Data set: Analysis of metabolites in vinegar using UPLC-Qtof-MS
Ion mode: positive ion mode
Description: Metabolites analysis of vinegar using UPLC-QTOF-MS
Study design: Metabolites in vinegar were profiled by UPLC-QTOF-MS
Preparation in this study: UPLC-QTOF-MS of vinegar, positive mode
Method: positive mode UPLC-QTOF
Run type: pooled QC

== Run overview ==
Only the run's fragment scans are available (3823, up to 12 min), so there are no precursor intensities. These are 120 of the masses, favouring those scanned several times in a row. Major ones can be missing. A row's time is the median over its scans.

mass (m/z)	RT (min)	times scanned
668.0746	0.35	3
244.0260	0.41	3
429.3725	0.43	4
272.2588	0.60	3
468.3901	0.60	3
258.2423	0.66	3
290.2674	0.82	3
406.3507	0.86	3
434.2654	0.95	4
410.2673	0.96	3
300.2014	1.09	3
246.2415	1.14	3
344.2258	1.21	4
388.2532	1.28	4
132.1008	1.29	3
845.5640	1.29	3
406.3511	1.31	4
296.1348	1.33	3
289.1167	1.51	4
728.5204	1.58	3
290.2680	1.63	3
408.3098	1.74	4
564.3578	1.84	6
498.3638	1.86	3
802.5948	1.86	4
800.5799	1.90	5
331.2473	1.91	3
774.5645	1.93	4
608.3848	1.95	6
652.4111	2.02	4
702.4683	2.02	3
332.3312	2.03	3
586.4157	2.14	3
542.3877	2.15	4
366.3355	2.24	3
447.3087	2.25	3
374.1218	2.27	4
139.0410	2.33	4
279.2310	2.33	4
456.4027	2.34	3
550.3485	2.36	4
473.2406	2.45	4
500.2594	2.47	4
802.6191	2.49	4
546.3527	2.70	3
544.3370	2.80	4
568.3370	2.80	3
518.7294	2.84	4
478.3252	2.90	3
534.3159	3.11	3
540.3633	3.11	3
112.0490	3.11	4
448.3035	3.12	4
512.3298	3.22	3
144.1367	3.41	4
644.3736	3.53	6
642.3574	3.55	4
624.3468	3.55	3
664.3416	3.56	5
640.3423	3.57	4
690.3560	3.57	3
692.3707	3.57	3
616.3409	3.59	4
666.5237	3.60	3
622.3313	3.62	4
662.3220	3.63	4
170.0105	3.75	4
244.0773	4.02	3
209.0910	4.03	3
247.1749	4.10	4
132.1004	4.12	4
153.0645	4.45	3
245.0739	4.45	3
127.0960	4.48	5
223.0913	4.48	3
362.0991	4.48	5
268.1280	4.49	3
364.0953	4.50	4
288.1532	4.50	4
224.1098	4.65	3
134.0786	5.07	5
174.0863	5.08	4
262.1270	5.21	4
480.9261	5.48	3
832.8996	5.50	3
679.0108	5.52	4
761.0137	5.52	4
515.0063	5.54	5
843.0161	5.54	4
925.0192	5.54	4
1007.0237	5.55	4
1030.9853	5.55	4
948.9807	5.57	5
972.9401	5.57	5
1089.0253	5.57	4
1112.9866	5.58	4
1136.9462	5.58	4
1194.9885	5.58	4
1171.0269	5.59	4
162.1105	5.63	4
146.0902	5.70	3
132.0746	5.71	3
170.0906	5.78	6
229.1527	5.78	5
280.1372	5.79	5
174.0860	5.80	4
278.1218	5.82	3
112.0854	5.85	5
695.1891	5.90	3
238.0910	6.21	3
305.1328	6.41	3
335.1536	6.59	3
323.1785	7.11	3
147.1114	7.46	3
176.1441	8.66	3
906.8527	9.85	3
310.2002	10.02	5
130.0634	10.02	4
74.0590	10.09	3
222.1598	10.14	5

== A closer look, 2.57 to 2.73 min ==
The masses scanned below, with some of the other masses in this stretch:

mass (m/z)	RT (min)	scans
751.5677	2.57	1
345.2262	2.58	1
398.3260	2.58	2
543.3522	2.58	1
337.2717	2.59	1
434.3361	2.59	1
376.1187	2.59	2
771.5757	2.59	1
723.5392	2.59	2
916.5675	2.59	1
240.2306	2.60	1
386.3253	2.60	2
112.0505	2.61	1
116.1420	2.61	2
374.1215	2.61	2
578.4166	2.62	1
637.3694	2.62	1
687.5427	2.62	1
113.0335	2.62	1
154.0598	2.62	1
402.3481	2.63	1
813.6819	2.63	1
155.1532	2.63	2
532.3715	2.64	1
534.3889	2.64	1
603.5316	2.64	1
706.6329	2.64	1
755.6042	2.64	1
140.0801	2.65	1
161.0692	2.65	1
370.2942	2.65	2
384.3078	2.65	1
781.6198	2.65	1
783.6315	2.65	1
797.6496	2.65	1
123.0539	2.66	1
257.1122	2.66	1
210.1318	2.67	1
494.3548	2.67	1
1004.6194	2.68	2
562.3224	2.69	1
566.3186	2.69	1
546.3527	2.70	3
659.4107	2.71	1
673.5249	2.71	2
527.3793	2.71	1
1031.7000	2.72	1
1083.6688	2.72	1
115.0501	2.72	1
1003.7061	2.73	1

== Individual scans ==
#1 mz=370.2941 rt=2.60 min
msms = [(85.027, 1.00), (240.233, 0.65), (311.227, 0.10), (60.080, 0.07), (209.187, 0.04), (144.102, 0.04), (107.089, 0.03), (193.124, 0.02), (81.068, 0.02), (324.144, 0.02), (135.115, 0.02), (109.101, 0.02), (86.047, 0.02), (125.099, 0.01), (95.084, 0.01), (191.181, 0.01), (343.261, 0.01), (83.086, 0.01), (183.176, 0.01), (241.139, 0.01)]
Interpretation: Composition C21H40NO4+; not identified further. Confidence 0.98.

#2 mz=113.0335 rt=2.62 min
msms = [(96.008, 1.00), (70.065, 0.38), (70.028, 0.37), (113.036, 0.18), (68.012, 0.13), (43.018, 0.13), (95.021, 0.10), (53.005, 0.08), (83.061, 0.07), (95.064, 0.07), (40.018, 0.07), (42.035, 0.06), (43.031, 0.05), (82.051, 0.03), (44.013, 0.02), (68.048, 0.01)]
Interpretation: [M+H]+ of C4H4N2O2; a weak lead is Uracil, O=c1cc[nH]c(=O)[nH]1 or something close to it. Confidence 0.62. Class: Diazines.
Candidates for C4H4N2O2 [M+H]+, with the chance of each:
- Uracil, O=c1cc[nH]c(=O)[nH]1, p=47%
- 4-iminooxazin-3-one, N=c1cco[nH]c1=O, p=5%
- 2-amino-1,3-oxazin-4-one, Nc1nc(=O)cco1, p=4%
- none of these, p=44%

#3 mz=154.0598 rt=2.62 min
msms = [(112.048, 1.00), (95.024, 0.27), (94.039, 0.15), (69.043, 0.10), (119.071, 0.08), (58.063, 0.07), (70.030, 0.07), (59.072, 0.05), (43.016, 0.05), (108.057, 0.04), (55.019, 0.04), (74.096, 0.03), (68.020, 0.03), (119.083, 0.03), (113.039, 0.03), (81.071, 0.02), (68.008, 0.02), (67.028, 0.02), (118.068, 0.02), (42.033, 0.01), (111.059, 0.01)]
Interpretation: Ion C6H8N3O2+, likely [M+H]+ of C6H7N3O2; structure open. Confidence 0.95.
Candidates for C6H7N3O2 [M+H]+, with the chance of each:
- N-(2-oxo-1H-pyrimidin-6-yl)acetamide, CC(=O)Nc1ccnc(=O)[nH]1, p=37%
- none of these, p=63%

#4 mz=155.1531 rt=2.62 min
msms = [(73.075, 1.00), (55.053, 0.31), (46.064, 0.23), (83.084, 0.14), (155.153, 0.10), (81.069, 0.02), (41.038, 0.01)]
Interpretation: Ion C9H19N2+, likely [M+H]+ of C9H18N2; structure open. Confidence 0.98. Class: Organonitrogen compounds.
Candidates for C9H18N2 [M+H]+, with the chance of each:
- N'-cyclohexyl-N,N-dimethylmethanimidamide, CN(C)C=NC1CCCCC1, p=46%
- none of these, p=54%

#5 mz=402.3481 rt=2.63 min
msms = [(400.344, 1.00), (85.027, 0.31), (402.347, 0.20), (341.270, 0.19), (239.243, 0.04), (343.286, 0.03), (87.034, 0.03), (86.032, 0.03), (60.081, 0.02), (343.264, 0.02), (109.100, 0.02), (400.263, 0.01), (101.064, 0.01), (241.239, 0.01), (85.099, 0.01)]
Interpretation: Tentative composition C23H46NO4+. The selected precursor is its M+2 isotope peak.

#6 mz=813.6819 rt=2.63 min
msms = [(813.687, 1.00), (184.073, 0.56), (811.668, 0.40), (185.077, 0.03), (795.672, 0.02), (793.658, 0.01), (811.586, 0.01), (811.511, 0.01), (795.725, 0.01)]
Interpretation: Level 3: SM 42:2;O2 | C47H93N2O6P | [M+H]+.

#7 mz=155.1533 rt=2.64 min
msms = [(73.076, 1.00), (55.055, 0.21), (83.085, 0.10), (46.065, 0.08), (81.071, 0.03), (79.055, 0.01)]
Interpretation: Composition C9H19N2+; not identified further. Confidence 0.99. Class: Organonitrogen compounds.

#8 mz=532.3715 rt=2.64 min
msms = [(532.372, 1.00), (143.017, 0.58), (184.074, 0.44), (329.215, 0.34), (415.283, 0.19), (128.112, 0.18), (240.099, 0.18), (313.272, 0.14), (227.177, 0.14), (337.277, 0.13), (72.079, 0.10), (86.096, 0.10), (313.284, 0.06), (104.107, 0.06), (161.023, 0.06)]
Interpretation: Fragments with one fitting formula: 104.107 C5H14NO+, 86.096 C5H12N+, 72.079 C4H10N+.

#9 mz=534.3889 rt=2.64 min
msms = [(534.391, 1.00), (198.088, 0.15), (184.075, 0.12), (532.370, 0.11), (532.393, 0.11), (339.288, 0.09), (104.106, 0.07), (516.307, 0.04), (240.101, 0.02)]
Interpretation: Formula candidates: C28H57NO6P+, score 0.41; C35H52NO3+, score 0.18. Fragments with one fitting formula: 104.106 C5H14NO+. Possible markers: 104.106 (choline).

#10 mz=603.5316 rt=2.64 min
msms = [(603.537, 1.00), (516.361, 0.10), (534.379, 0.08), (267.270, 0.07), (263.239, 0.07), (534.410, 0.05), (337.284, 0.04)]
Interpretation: Tentative composition C39H71O4+.

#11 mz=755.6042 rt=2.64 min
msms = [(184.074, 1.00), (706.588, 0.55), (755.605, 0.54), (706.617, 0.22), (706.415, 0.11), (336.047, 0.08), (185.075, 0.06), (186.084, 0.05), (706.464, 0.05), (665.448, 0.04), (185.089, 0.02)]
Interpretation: Level 3: SM 38:3;O2 | C43H83N2O6P | [M+H]+.

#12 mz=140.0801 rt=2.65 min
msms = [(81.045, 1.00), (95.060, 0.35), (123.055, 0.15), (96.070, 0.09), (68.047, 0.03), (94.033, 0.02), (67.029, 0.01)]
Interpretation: Composition C6H10N3O+; not identified further. Confidence 1.00.

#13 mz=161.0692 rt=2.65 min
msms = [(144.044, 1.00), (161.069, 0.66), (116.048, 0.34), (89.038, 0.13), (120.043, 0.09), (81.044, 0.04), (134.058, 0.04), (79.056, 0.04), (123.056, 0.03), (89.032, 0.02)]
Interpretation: [M+H]+ of C9H8N2O; best candidate, uncertain: 2-amino-1H-quinolin-4-one, Nc1cc(=O)c2ccccc2[nH]1. Confidence 0.65. Class: Quinolines and derivatives.
Candidates for C9H8N2O [M+H]+, with the chance of each:
- 2-amino-1H-quinolin-4-one, Nc1cc(=O)c2ccccc2[nH]1, p=65%
- 4-amino-1H-quinolin-2-one, Nc1cc(=O)[nH]c2ccccc12, p=6%
- 2-methylidene-1H-quinazolin-4-one, C=C1NC(=O)c2ccccc2N1, p=3%
- none of these, p=26%

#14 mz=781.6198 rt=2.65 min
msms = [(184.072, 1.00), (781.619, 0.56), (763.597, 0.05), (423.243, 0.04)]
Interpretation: Ion C45H86N2O6P+, likely [M+H]+ of C45H85N2O6P; structure open. Confidence 0.81.

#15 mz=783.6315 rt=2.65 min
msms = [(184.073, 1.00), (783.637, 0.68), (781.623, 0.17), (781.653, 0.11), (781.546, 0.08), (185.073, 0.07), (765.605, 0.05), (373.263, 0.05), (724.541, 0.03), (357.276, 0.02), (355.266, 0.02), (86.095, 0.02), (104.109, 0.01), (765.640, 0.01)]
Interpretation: [M+H]+ of SM 40:3;O2, C45H87N2O6P (rule-based lipid annotation).

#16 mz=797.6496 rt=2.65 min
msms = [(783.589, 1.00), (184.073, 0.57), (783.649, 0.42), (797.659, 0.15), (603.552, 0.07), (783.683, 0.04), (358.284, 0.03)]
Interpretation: Tentative composition C46H90N2O6P+.

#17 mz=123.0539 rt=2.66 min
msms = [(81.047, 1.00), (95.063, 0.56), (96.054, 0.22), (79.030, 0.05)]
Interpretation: Ion C6H7N2O+, likely [M+H]+ of C6H6N2O; structure open.

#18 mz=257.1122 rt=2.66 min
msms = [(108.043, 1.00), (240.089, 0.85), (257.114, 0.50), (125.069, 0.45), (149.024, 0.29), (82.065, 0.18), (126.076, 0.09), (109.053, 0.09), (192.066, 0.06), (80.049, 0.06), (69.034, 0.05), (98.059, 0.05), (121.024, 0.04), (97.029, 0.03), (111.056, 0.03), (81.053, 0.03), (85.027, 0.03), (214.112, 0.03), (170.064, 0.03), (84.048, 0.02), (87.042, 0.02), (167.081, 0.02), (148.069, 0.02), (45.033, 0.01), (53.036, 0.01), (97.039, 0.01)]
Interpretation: Ion C11H17N2O5+, likely [M+H]+ of C11H16N2O5; structure open. Confidence 0.71.
Candidates for C11H16N2O5 [M+H]+, with the chance of each:
- 1-(beta-Ribofuranosyl)-1,4-dihydronicotinamide, NC(=O)C1=CN(C2OC(CO)C(O)C2O)C=CC1, p=49%
- O=C(NC1OC(CO)C(O)C1O)C1=CN=CCC1, p=4%
- NC(=O)C1=CN(C2(O)COC(CO)C2O)C=CC1, p=3%
- none of these, p=44%

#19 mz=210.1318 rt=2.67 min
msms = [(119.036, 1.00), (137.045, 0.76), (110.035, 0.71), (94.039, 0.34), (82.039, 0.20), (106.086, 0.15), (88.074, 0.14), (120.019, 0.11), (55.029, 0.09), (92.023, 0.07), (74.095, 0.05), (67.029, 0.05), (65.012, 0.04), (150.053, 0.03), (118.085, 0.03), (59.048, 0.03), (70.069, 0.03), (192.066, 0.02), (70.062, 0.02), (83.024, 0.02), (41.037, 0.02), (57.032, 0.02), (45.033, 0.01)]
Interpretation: Tentative composition C8H20NO5+. The call may need more than this one scan. Confidence 0.62.
Candidates for C8H19NO5 [M+H]+, with the chance of each:
- bis-tris, OCCN(CCO)C(CO)(CO)CO, p=41%
- none of these, p=59%

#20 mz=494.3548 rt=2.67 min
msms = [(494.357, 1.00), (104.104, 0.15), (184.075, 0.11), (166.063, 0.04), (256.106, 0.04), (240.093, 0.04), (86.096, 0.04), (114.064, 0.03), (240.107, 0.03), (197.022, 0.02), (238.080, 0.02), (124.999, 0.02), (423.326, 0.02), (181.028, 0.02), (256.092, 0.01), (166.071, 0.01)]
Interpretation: Ion C25H53NO6P+, likely [M+H]+ of C25H52NO6P; structure open.

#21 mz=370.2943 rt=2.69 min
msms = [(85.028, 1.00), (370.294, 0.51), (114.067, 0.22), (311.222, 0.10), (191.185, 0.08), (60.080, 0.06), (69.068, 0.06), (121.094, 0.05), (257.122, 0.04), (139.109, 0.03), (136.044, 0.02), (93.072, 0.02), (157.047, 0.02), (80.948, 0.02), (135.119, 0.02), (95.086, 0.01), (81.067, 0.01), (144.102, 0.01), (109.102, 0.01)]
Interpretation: acylcarnitine; CAR 14:1; C21H39NO4; [M+H]+.

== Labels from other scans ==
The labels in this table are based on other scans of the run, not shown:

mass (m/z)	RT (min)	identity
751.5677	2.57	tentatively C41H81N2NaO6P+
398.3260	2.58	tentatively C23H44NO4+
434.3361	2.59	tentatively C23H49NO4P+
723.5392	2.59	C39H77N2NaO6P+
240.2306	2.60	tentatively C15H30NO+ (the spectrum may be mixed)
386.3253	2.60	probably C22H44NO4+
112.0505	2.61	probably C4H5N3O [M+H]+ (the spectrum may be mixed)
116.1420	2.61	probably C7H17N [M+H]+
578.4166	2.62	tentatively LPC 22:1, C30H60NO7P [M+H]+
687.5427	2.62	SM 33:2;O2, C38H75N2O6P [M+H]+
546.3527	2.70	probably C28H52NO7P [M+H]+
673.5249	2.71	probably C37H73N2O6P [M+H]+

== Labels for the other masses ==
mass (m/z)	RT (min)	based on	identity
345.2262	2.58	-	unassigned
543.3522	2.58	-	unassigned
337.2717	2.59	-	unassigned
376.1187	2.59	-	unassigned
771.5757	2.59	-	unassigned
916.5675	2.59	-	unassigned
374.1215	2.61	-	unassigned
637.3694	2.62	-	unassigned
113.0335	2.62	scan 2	tentatively Uracil or an isomer, C4H4N2O2 [M+H]+
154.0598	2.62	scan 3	probably C6H7N3O2 [M+H]+
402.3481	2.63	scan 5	perhaps an isotope peak of C23H46NO4+
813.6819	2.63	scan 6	SM 42:2;O2, C47H93N2O6P [M+H]+
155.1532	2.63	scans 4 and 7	probably C9H18N2 [M+H]+
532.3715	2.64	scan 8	unassigned
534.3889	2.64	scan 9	unassigned
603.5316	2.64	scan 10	tentatively C39H71O4+
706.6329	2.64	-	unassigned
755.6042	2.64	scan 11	SM 38:3;O2, C43H83N2O6P [M+H]+
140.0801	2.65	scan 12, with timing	probably [M+NH4]+ of the molecule that gives 123.0539 (C6H6N2O)
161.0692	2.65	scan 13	tentatively 2-amino-1H-quinolin-4-one, C9H8N2O [M+H]+
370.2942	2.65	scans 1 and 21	CAR 14:1, C21H39NO4 [M+H]+
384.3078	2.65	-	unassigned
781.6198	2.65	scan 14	probably C45H85N2O6P [M+H]+
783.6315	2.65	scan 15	SM 40:3;O2, C45H87N2O6P [M+H]+
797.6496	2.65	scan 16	tentatively C46H90N2O6P+
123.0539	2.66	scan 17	probably C6H6N2O [M+H]+
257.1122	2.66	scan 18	probably C11H16N2O5 [M+H]+
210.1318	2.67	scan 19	tentatively C8H20NO5+
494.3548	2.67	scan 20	probably C25H52NO6P [M+H]+
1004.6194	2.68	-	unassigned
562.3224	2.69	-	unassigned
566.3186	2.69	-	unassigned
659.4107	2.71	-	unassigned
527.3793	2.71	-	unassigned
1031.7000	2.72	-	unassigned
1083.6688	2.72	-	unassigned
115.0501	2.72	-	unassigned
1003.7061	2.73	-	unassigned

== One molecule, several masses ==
- At 2.66 min, 2 masses probably come from one molecule, C6H6N2O: 123.0539 [M+H]+ and 140.0801 [M+NH4]+.